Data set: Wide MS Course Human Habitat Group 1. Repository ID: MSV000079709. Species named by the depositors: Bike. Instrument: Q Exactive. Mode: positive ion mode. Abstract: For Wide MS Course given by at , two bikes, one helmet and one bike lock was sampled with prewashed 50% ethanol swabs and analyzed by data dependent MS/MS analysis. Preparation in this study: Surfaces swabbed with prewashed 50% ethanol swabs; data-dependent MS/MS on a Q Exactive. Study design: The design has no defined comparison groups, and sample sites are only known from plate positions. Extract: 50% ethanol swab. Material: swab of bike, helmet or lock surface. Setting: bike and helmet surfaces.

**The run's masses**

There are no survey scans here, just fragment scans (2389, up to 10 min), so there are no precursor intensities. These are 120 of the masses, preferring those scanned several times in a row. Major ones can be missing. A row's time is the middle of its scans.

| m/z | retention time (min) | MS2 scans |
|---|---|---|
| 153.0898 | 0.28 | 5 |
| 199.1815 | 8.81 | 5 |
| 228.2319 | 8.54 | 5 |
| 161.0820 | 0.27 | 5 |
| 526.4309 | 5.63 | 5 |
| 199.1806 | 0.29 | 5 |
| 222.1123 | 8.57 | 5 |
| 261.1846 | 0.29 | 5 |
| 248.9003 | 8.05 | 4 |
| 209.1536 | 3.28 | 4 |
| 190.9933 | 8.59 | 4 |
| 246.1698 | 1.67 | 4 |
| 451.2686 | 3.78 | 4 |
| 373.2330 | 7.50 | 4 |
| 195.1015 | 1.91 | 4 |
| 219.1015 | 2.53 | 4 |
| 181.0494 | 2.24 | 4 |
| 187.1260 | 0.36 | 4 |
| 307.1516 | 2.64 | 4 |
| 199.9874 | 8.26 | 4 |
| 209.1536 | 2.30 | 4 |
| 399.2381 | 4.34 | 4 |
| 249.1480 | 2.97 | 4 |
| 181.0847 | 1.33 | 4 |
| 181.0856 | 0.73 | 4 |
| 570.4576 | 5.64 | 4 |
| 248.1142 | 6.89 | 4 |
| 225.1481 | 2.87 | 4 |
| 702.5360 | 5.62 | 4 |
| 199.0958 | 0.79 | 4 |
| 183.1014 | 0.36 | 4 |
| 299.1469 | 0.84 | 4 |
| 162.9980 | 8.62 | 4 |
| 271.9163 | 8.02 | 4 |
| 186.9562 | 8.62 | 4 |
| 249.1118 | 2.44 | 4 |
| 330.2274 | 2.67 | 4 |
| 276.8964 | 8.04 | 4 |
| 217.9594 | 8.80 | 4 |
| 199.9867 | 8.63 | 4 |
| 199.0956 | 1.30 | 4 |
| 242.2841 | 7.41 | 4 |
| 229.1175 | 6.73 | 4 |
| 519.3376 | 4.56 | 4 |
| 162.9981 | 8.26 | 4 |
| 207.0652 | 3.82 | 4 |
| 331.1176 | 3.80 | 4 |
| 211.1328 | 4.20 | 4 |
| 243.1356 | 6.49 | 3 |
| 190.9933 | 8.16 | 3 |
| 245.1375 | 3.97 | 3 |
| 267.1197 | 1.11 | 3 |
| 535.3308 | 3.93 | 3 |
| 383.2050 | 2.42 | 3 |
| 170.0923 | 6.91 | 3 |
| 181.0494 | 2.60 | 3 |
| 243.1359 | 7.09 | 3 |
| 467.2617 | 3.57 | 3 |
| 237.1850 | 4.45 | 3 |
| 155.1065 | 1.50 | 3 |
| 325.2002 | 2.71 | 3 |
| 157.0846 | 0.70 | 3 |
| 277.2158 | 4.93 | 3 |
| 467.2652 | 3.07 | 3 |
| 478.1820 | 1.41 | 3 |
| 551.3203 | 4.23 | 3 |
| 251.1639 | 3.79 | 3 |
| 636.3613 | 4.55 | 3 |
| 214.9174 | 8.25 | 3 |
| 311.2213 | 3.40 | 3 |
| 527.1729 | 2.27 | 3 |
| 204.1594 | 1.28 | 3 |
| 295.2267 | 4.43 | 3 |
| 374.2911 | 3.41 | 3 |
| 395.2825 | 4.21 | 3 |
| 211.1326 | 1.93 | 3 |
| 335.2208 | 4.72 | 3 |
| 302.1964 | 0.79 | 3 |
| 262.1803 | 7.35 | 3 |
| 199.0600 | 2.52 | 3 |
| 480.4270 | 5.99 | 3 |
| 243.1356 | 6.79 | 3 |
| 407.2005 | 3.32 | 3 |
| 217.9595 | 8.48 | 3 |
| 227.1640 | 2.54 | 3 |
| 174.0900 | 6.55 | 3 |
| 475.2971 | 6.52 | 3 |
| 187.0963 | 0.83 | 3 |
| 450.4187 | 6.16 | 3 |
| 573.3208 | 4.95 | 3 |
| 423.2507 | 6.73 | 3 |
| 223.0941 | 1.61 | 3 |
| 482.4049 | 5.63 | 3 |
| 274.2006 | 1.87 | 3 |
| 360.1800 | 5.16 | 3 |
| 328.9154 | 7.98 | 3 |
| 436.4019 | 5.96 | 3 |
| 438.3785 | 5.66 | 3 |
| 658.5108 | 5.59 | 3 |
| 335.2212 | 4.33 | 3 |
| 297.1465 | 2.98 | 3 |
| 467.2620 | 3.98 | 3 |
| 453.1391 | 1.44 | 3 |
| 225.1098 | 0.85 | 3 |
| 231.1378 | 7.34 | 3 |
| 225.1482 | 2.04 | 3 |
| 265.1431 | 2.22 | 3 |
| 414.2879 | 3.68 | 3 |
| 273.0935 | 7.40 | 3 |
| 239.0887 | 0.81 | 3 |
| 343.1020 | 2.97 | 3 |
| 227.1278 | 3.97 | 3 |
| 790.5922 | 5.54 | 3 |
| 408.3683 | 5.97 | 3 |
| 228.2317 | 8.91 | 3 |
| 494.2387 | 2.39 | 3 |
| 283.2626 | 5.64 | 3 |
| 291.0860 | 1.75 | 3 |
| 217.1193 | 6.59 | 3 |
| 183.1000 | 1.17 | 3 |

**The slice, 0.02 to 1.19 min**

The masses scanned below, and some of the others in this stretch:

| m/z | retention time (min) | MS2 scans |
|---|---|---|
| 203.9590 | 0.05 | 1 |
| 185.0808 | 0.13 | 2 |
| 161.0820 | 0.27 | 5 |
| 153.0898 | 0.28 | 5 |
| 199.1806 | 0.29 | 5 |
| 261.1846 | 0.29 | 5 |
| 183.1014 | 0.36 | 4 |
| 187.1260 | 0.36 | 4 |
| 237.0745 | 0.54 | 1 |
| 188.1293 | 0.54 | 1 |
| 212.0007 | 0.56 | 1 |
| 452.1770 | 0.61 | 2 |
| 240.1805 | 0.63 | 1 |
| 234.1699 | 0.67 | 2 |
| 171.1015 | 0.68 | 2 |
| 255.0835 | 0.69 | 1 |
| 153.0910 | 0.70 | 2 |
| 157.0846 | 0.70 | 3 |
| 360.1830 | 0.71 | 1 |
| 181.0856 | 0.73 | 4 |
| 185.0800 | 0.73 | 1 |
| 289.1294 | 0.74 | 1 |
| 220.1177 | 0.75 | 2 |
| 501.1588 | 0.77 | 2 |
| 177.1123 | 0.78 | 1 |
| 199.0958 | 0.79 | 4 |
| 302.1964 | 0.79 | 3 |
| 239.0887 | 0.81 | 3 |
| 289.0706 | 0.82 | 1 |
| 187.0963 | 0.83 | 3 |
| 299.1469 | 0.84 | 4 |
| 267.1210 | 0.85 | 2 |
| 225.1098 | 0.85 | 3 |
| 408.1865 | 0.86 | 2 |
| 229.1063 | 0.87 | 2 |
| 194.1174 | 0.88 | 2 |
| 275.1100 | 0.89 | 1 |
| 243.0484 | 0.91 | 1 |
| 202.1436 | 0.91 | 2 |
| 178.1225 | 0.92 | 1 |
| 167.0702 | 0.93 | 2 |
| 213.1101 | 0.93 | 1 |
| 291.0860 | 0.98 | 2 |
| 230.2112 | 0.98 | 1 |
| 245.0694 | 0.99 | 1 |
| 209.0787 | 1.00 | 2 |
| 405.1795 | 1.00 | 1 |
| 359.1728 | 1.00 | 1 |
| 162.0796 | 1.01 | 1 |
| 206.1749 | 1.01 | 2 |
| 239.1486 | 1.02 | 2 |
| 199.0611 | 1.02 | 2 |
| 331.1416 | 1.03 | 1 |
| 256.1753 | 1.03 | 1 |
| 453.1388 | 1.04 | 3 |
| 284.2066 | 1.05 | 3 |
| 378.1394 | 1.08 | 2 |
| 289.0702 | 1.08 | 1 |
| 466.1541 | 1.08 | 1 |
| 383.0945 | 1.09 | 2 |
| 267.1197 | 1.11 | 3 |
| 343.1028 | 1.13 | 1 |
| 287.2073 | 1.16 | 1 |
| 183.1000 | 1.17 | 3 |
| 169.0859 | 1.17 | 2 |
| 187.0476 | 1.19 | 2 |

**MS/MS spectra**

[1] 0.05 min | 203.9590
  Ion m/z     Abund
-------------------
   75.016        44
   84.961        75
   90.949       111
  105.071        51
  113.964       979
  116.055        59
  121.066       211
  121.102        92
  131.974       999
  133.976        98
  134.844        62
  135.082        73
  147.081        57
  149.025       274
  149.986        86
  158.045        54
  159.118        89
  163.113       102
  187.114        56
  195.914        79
Reads as inorganic or metal-containing ion.

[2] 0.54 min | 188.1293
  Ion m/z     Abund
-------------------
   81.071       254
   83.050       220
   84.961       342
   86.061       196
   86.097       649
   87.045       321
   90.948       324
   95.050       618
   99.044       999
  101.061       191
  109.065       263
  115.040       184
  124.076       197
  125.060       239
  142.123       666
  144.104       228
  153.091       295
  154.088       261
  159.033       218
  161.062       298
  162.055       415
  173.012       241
C9H18NO3+; most likely C9H17NO3 as [M+H]+. No structure assigned.
Fragment ions:
  83.050 C5H7O+
  86.061 C4H8NO+
  86.097 C5H12N+
  95.050 C6H7O+
  99.044 C5H7O2+ (C4H11NO lost)
  109.065 C7H9O+
  124.076 C7H10NO+
  125.060 C7H9O2+
  142.123 C8H16NO+ (CH2O2 lost)
  153.091 C9H13O2+ (H2O + NH3 lost)

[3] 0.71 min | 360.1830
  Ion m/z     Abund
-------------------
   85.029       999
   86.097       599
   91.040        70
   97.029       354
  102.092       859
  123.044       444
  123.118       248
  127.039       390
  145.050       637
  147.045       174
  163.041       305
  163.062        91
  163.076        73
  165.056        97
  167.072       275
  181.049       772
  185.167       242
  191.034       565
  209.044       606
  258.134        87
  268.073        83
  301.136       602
Low-mass fragments fit 145.050 C6H9O4+, 127.039 C6H7O3+, 123.044 C7H7O2+, 102.092 C5H12NO+, 97.029 C5H5O2+, 86.097 C5H12N+, 85.029 C4H5O2+. Often a marker: 86.097 (leucine or isoleucine immonium); isomers are possible. Formula candidates: C17H30NO5S+ 0.12.

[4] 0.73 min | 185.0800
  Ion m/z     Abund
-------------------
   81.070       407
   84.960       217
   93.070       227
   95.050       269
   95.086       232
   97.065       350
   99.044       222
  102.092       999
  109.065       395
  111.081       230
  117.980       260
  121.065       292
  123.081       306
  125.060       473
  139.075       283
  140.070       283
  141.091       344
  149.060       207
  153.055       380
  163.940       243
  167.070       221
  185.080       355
C9H13O4+; most likely C9H12O4 as [M+H]+. No structure assigned.
Chance of each structure for C9H12O4 [M+H]+:
  0.15 Vanylglycol, COc1cc(C(O)CO)ccc1O
  0.85 none of these
Fragment ions:
  81.070 C6H9+
  93.070 C7H9+ (C2H4O4 lost)
  95.050 C6H7O+ (C3H6O3 lost)
  95.086 C7H11+ (C2H2O4 lost)
  97.065 C6H9O+ (C3H4O3 lost)
  99.044 C5H7O2+ (C4H6O2 lost)
  109.065 C7H9O+ (C2H4O3 lost)
  111.081 C7H11O+ (C2H2O3 lost)
  121.065 C8H9O+ (CH2O2 + H2O lost)
  125.060 C7H9O2+ (C2H4O2 lost)
  139.075 C8H11O2+ (CH2O2 lost)
  141.091 C8H13O2+ (CO2 lost)
  149.060 C9H9O2+ (2 H2O lost)
  153.055 C8H9O3+ (CH4O lost)
  167.070 C9H11O3+ (H2O lost)
  185.080 C9H13O4+ precursor

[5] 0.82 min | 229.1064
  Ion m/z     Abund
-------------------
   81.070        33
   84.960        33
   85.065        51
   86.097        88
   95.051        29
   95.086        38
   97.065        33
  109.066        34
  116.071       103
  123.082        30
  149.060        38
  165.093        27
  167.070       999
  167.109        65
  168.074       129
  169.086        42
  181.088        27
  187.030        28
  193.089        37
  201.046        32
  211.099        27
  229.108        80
C11H17O5+; most likely C11H16O5 as [M+H]+. No structure assigned. A better scan would help confirm this.
Fragment ions:
  85.065 C5H9O+
  167.070 C9H11O3+ (C2H6O2 lost)
  169.086 C9H13O3+ (C2H4O2 lost)
  229.108 C11H17O5+ precursor

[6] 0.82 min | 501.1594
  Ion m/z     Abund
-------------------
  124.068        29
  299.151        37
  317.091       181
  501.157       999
Composition C20H30NaO13+; not identified further. A better scan would help confirm this.

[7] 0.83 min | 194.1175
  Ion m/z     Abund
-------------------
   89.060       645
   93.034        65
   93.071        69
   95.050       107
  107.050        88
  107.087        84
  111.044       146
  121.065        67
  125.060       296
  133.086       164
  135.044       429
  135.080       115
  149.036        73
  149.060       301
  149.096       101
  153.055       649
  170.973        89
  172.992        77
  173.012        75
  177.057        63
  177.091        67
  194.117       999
Composition C11H16NO2+; not identified further.
Fragment ions:
  93.034 C6H5O+
  93.071 C7H9+
  95.050 C6H7O+ (C5H9NO lost)
  107.050 C7H7O+ (C4H9NO lost)
  111.044 C6H7O2+ (C5H9N lost)
  121.065 C8H9O+ (C3H7NO lost)
  125.060 C7H9O2+ (C4H7N lost)
  135.044 C8H7O2+ (C3H9N lost)
  149.060 C9H9O2+ (C2H7N lost)
  149.096 C10H13O+ (CH3NO lost)
  177.091 C11H13O2+ (NH3 lost)
  194.117 C11H16NO2+ precursor

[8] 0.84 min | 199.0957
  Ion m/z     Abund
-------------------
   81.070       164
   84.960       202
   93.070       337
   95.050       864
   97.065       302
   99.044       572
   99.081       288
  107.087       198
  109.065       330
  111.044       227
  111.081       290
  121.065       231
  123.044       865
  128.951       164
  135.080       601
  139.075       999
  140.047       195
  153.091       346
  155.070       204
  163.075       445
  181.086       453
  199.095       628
Losses from the precursor: H2O to 181.086, 2 H2O to 163.075, CH2O2 to 153.091, C2H4O2 to 139.075. Low-mass fragments fit 155.070 C8H11O3+, 123.044 C7H7O2+, 121.065 C8H9O+, 111.081 C7H11O+, 111.044 C6H7O2+, 109.065 C7H9O+, 99.081 C6H11O+, 99.044 C5H7O2+, 97.065 C6H9O+, 95.050 C6H7O+, 93.070 C7H9+, 81.070 C6H9+.

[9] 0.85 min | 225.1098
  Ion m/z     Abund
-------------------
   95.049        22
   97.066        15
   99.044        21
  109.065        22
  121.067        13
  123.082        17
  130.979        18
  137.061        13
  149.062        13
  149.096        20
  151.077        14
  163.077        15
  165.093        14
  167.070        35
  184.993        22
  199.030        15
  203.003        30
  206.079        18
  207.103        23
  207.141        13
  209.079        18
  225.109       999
Best ion formula, uncertain: C10H18NaO4+. A better scan would help confirm this.

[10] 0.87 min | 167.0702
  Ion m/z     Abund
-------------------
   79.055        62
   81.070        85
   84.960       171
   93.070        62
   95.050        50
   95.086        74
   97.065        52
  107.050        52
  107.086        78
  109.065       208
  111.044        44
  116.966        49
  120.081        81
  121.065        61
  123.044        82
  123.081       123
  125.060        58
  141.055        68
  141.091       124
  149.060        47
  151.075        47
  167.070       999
Losses from the precursor: C2H2O to 125.060, CH2O2 to 121.065, C2H2O3 to 93.070, C3H2O3 to 81.070. Low-mass fragments fit 141.055 C7H9O3+, 125.060 C7H9O2+, 123.044 C7H7O2+, 121.065 C8H9O+, 111.044 C6H7O2+, 109.065 C7H9O+, 107.086 C8H11+, 107.050 C7H7O+, 97.065 C6H9O+, 95.086 C7H11+, 95.050 C6H7O+, 93.070 C7H9+, 81.070 C6H9+, 79.055 C6H7+.

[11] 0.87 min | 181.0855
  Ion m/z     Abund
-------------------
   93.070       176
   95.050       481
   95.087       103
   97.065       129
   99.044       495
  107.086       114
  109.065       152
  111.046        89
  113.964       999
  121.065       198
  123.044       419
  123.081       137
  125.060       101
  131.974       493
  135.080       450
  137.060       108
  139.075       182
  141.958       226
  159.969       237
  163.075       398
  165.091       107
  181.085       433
Best ion formula, uncertain: C10H13O3+.
Fragment ions:
  93.070 C7H9+ (C3H4O3 lost)
  95.050 C6H7O+ (C4H6O2 lost)
  97.065 C6H9O+ (C4H4O2 lost)
  99.044 C5H7O2+ (C5H6O lost)
  107.086 C8H11+ (C2H2O3 lost)
  109.065 C7H9O+ (C3H4O2 lost)
  121.065 C8H9O+ (C2H4O2 lost)
  123.044 C7H7O2+ (C3H6O lost)
  125.060 C7H9O2+ (C3H4O lost)
  137.060 C8H9O2+ (C2H4O lost)
  139.075 C8H11O2+ (C2H2O lost)
  163.075 C10H11O2+ (H2O lost)
  181.085 C10H13O3+ precursor

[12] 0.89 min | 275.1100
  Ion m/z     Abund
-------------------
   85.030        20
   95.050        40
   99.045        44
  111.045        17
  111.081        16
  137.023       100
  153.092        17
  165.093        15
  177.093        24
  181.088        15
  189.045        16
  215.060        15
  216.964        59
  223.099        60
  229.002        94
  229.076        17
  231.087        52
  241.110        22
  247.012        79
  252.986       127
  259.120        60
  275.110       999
No confident match or formula.

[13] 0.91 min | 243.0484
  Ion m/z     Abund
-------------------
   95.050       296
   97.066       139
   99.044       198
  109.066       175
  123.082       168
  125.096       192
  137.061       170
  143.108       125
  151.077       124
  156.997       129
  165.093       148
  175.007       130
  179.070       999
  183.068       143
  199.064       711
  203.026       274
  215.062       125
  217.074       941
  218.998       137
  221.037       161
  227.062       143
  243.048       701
Low-mass fragments fit 99.044 C5H7O2+.

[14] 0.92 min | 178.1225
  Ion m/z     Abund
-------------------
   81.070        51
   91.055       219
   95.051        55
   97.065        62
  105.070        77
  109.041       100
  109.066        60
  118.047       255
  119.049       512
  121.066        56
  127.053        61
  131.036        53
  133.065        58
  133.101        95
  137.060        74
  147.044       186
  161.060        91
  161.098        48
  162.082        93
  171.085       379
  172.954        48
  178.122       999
Composition C11H16NO+; not identified further.

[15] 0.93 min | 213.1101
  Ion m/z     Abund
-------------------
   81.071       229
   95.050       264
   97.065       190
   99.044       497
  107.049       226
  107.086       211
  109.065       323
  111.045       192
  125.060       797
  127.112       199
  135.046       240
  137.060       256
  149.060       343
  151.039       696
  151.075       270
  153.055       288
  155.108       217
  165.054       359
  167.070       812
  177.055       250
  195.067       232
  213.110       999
Best ion formula, uncertain: C9H18NaO4+. This spectrum alone may not be enough to confirm it.

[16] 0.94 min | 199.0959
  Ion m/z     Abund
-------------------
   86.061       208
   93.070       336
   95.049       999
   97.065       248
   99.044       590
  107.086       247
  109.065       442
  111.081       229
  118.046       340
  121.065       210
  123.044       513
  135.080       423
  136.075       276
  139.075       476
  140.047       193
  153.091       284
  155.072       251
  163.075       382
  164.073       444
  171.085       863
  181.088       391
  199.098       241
C10H15O4+; most likely C10H14O4 as [M+H]+. No structure assigned. A better scan would help confirm this.
Fragment ions:
  93.070 C7H9+
  95.049 C6H7O+
  97.065 C6H9O+
  99.044 C5H7O2+
  107.086 C8H11+ (C2H4O4 lost)
  109.065 C7H9O+ (C3H6O3 lost)
  111.081 C7H11O+ (C3H4O3 lost)
  121.065 C8H9O+ (C2H6O3 lost)
  123.044 C7H7O2+ (C3H8O2 lost)
  139.075 C8H11O2+ (C2H4O2 lost)
  140.047 C7H8O3+•
  153.091 C9H13O2+ (CH2O2 lost)
  163.075 C10H11O2+ (2 H2O lost)
  199.098 C10H15O4+ precursor

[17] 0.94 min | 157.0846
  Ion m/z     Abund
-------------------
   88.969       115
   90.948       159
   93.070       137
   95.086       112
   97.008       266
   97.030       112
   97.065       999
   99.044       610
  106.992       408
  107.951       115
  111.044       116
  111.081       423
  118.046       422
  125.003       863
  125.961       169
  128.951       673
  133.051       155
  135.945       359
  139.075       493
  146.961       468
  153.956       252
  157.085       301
Losses from the precursor: H2O to 139.075. Low-mass fragments fit 111.081 C7H11O+, 111.044 C6H7O2+, 99.044 C5H7O2+, 97.065 C6H9O+, 95.086 C7H11+, 93.070 C7H9+.

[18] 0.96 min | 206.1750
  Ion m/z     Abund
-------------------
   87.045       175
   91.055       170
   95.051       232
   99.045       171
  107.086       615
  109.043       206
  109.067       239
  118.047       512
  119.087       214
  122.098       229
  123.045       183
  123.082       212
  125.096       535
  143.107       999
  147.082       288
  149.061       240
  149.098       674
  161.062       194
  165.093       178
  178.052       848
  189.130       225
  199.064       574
C10H24NO3+; most likely C10H20O3 as [M+NH4]+. No structure assigned. Much of the strong signal is not assigned to this ion.

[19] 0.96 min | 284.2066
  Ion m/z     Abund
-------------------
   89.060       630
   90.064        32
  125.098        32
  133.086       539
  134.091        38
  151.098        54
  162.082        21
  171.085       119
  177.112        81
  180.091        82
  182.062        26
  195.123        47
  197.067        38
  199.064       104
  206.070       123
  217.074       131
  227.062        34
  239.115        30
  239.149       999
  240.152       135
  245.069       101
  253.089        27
C12H30NO6+; most likely C12H26O6 as [M+NH4]+. No structure assigned. A better scan would help confirm this.
Chance of each structure for C12H26O6 [M+NH4]+:
  0.25 3,6,9,12,15-Pentaoxaheptadecan-1-ol, CCOCCOCCOCCOCCOCCO
  0.75 none of these
Fragment ions:
  89.060 C4H9O2+
  133.086 C6H13O3+
  195.123 C8H19O5+ (C4H11NO lost)
  239.149 C10H23O6+ (C2H7N lost)

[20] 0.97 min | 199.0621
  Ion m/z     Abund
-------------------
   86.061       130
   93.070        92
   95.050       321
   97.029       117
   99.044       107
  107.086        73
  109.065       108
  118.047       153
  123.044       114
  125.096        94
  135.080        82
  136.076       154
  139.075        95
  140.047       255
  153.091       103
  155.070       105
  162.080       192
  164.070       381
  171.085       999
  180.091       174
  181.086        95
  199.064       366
Low-mass fragments fit 136.076 C8H10NO+, 123.044 C7H7O2+, 109.065 C7H9O+, 107.086 C8H11+, 99.044 C5H7O2+, 97.029 C5H5O2+, 95.050 C6H7O+, 93.070 C7H9+, 86.061 C4H8NO+. Often a marker: 136.076 (tyrosine immonium); isomers are possible.

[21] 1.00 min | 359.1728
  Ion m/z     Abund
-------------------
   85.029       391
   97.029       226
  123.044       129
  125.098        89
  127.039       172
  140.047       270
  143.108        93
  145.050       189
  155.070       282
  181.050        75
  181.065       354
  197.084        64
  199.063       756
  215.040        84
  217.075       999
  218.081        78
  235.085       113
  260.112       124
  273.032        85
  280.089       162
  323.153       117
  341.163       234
Losses from the precursor: H2O to 341.163, 2 H2O to 323.153. Low-mass fragments fit 155.070 C8H11O3+, 145.050 C6H9O4+, 127.039 C6H7O3+, 123.044 C7H7O2+, 97.029 C5H5O2+, 85.029 C4H5O2+. Formula candidates: C16H28N2O5P+ 0.20.

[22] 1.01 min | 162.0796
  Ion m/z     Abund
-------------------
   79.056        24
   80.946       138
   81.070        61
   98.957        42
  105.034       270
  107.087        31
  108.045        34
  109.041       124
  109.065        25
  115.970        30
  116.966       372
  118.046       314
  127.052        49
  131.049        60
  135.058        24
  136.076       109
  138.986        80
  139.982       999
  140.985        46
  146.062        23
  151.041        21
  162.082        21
Low-mass fragments fit 81.070 C6H9+.

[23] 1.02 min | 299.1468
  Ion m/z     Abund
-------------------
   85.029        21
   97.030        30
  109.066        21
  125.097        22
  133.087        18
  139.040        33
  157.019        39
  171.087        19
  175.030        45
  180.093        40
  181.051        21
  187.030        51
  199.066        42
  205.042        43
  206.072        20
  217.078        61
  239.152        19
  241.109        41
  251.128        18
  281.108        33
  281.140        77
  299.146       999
Low-mass fragments fit 171.087 C6H11N4O2+.

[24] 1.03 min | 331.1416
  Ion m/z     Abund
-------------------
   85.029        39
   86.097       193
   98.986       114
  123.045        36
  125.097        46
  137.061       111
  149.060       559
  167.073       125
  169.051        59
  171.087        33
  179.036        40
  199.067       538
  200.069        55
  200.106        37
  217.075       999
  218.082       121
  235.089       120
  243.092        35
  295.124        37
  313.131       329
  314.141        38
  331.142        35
Losses from the precursor: H2O to 313.131. Low-mass fragments fit 169.051 C9H5N4+, 86.097 C5H12N+. Often a marker: 86.097 (leucine or isoleucine immonium); isomers are possible. Formula candidates: C14H24N2O5P+ 0.27.

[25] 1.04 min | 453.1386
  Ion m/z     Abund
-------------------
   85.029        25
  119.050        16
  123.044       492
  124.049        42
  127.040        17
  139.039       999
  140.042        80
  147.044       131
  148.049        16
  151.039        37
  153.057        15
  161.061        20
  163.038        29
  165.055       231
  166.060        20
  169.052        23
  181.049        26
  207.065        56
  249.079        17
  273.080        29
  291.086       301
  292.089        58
[M+H]+ of C21H24O11; a weak lead is Catechin 7-O-glucopyranoside, OCC1OC(Oc2cc(O)c3c(c2)OC(c2ccc(O)c(O)c2)C(O)C3)C(O)C(O)C1O or something close to it. Likely class: Flavonoids.
Fragment ions:
  123.044 C7H7O2+
  139.039 C7H7O3+
  147.044 C9H7O2+
  165.055 C9H9O3+
  207.065 C11H11O4+
  291.086 C15H15O6+

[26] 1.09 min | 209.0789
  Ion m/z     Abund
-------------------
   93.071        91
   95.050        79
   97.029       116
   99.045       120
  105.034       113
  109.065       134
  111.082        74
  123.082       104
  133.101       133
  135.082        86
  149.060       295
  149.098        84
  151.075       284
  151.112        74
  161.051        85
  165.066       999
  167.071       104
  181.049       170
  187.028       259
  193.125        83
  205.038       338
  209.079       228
Low-mass fragments fit 167.071 C9H11O3+, 133.101 C10H13+, 109.065 C7H9O+, 99.045 C5H7O2+, 97.029 C5H5O2+, 95.050 C6H7O+.

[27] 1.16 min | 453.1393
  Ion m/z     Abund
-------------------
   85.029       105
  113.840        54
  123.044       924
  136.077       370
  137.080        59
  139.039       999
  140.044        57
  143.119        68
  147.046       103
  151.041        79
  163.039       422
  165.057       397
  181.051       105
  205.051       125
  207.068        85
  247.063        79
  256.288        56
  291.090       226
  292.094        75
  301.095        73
C21H25O11+; most likely C21H24O11 as [M+H]+. No structure assigned. A better scan would help confirm this.
Chance of each structure for C21H24O11 [M+H]+:
  0.16 Catechin-5-O-glucoside, OCC1OC(Oc2cc(O)cc3c2CC(O)C(c2ccc(O)c(O)c2)O3)C(O)C(O)C1O
  0.15 Catechin 7-O-glucopyranoside, OCC1OC(Oc2cc(O)c3c(c2)OC(c2ccc(O)c(O)c2)C(O)C3)C(O)C(O)C1O
  0.06 Catechin 3-O-glucose, OCC1OC(OC2Cc3c(O)cc(O)cc3OC2c2ccc(O)c(O)c2)C(O)C(O)C1O
  0.04 OCC1OC(CO)(OC2Cc3c(O)cc(O)cc3OC2c2ccc(O)c(O)c2)C(O)C1O
  0.04 Catechin 3'-glucoside, OCC1OC(Oc2cc(C3Oc4cc(O)cc(O)c4CC3O)ccc2O)C(O)C(O)C1O
  0.55 none of these
Fragment ions:
  85.029 C4H5O2+
  123.044 C7H7O2+
  139.039 C7H7O3+
  163.039 C9H7O3+

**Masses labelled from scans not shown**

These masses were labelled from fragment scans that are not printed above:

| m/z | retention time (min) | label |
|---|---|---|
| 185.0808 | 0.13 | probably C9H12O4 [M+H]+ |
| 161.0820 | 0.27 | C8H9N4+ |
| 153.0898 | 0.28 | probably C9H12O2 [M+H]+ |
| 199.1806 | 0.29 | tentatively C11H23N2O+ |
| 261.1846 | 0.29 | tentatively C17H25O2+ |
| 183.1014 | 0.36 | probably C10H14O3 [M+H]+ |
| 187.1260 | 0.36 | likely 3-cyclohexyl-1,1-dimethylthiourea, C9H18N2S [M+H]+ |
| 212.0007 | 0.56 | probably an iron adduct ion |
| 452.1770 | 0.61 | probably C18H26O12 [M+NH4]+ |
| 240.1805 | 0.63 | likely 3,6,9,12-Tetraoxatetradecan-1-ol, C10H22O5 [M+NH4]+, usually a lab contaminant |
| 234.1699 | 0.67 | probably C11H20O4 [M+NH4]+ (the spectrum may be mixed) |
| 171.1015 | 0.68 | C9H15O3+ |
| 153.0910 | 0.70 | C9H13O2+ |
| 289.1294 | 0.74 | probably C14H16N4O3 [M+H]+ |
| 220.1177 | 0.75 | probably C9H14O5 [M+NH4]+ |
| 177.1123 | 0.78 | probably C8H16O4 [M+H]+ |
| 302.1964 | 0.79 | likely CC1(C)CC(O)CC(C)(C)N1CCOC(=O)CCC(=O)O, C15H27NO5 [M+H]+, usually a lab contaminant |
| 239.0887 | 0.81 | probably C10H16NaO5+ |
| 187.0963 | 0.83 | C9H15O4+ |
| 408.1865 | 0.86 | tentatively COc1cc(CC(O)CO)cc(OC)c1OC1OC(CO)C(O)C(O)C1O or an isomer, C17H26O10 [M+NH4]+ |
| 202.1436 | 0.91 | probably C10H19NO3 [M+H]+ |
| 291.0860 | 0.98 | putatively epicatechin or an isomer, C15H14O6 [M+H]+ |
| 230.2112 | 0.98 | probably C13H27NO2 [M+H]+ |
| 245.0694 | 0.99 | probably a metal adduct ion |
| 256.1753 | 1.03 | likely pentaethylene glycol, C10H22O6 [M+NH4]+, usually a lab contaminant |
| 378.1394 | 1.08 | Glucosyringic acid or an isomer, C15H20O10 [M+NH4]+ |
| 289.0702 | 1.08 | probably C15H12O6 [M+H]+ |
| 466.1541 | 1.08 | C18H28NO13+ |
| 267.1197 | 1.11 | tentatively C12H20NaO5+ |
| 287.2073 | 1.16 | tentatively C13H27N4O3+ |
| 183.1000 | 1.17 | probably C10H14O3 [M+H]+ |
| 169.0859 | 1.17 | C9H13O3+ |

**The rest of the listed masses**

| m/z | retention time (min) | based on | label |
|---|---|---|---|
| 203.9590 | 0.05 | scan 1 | probably an inorganic or metal-containing ion |
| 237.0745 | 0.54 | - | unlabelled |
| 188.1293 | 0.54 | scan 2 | probably C9H17NO3 [M+H]+ |
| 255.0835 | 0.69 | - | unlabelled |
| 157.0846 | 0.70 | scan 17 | unlabelled |
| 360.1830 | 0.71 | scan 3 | unlabelled |
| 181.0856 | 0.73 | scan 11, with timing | probably [M+H-H2O]+ of the molecule that gives 199.0958 (C10H14O4) |
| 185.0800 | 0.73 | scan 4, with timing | probably [M+H-H2O]+ of the molecule that gives 220.1177 (C9H14O5) |
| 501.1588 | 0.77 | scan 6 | probably C20H30NaO13+ |
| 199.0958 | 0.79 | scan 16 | probably C10H14O4 [M+H]+ |
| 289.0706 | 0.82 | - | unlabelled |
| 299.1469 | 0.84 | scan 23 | unlabelled |
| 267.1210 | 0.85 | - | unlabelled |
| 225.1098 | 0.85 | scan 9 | tentatively C10H18NaO4+ |
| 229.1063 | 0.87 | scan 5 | probably C11H16O5 [M+H]+ |
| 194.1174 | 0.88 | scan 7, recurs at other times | C11H16NO2+ (perhaps background, or a peak's tail) |
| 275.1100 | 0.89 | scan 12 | unlabelled |
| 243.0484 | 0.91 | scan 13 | unlabelled |
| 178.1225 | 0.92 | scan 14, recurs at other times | probably C11H16NO+ (perhaps background, or a peak's tail) |
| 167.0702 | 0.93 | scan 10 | unlabelled |
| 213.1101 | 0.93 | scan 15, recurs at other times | tentatively C9H18NaO4+ (perhaps background, or a peak's tail) |
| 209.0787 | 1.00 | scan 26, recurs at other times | unlabelled (perhaps background, or a peak's tail) |
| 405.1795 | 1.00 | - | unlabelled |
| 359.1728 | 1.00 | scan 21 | unlabelled |
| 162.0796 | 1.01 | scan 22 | unlabelled |
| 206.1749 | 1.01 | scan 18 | probably C10H20O3 [M+NH4]+ (the spectrum may be mixed) |
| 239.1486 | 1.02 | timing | probably [M+H]+ of the molecule that gives 256.1753 (likely pentaethylene glycol), usually a lab contaminant |
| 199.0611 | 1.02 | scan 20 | unlabelled |
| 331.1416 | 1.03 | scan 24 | unlabelled |
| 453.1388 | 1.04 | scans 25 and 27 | tentatively Catechin 7-O-glucopyranoside or an isomer, C21H24O11 [M+H]+ |
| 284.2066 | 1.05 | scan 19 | probably C12H26O6 [M+NH4]+ |
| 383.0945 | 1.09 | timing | probably [M+Na]+ of the molecule that gives 378.1394 (Glucosyringic acid or an isomer) |
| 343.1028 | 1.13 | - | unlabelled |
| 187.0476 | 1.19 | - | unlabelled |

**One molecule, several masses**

- At 0.75 min, 2 masses probably come from one molecule, C9H14O5: 220.1177 [M+NH4]+ and 185.0800 [M+H-H2O]+.
- At 0.79 min, 2 masses probably come from one molecule, C10H14O4: 199.0958 [M+H]+ and 181.0856 [M+H-H2O]+.
- At 1.03 min, 2 masses probably come from one molecule, likely pentaethylene glycol (C10H22O6), usually a lab contaminant: 256.1753 [M+NH4]+ and 239.1486 [M+H]+.
- At 1.08 min, 2 masses probably come from one molecule, Glucosyringic acid or an isomer (C15H20O10): 378.1394 [M+NH4]+ and 383.0945 [M+Na]+.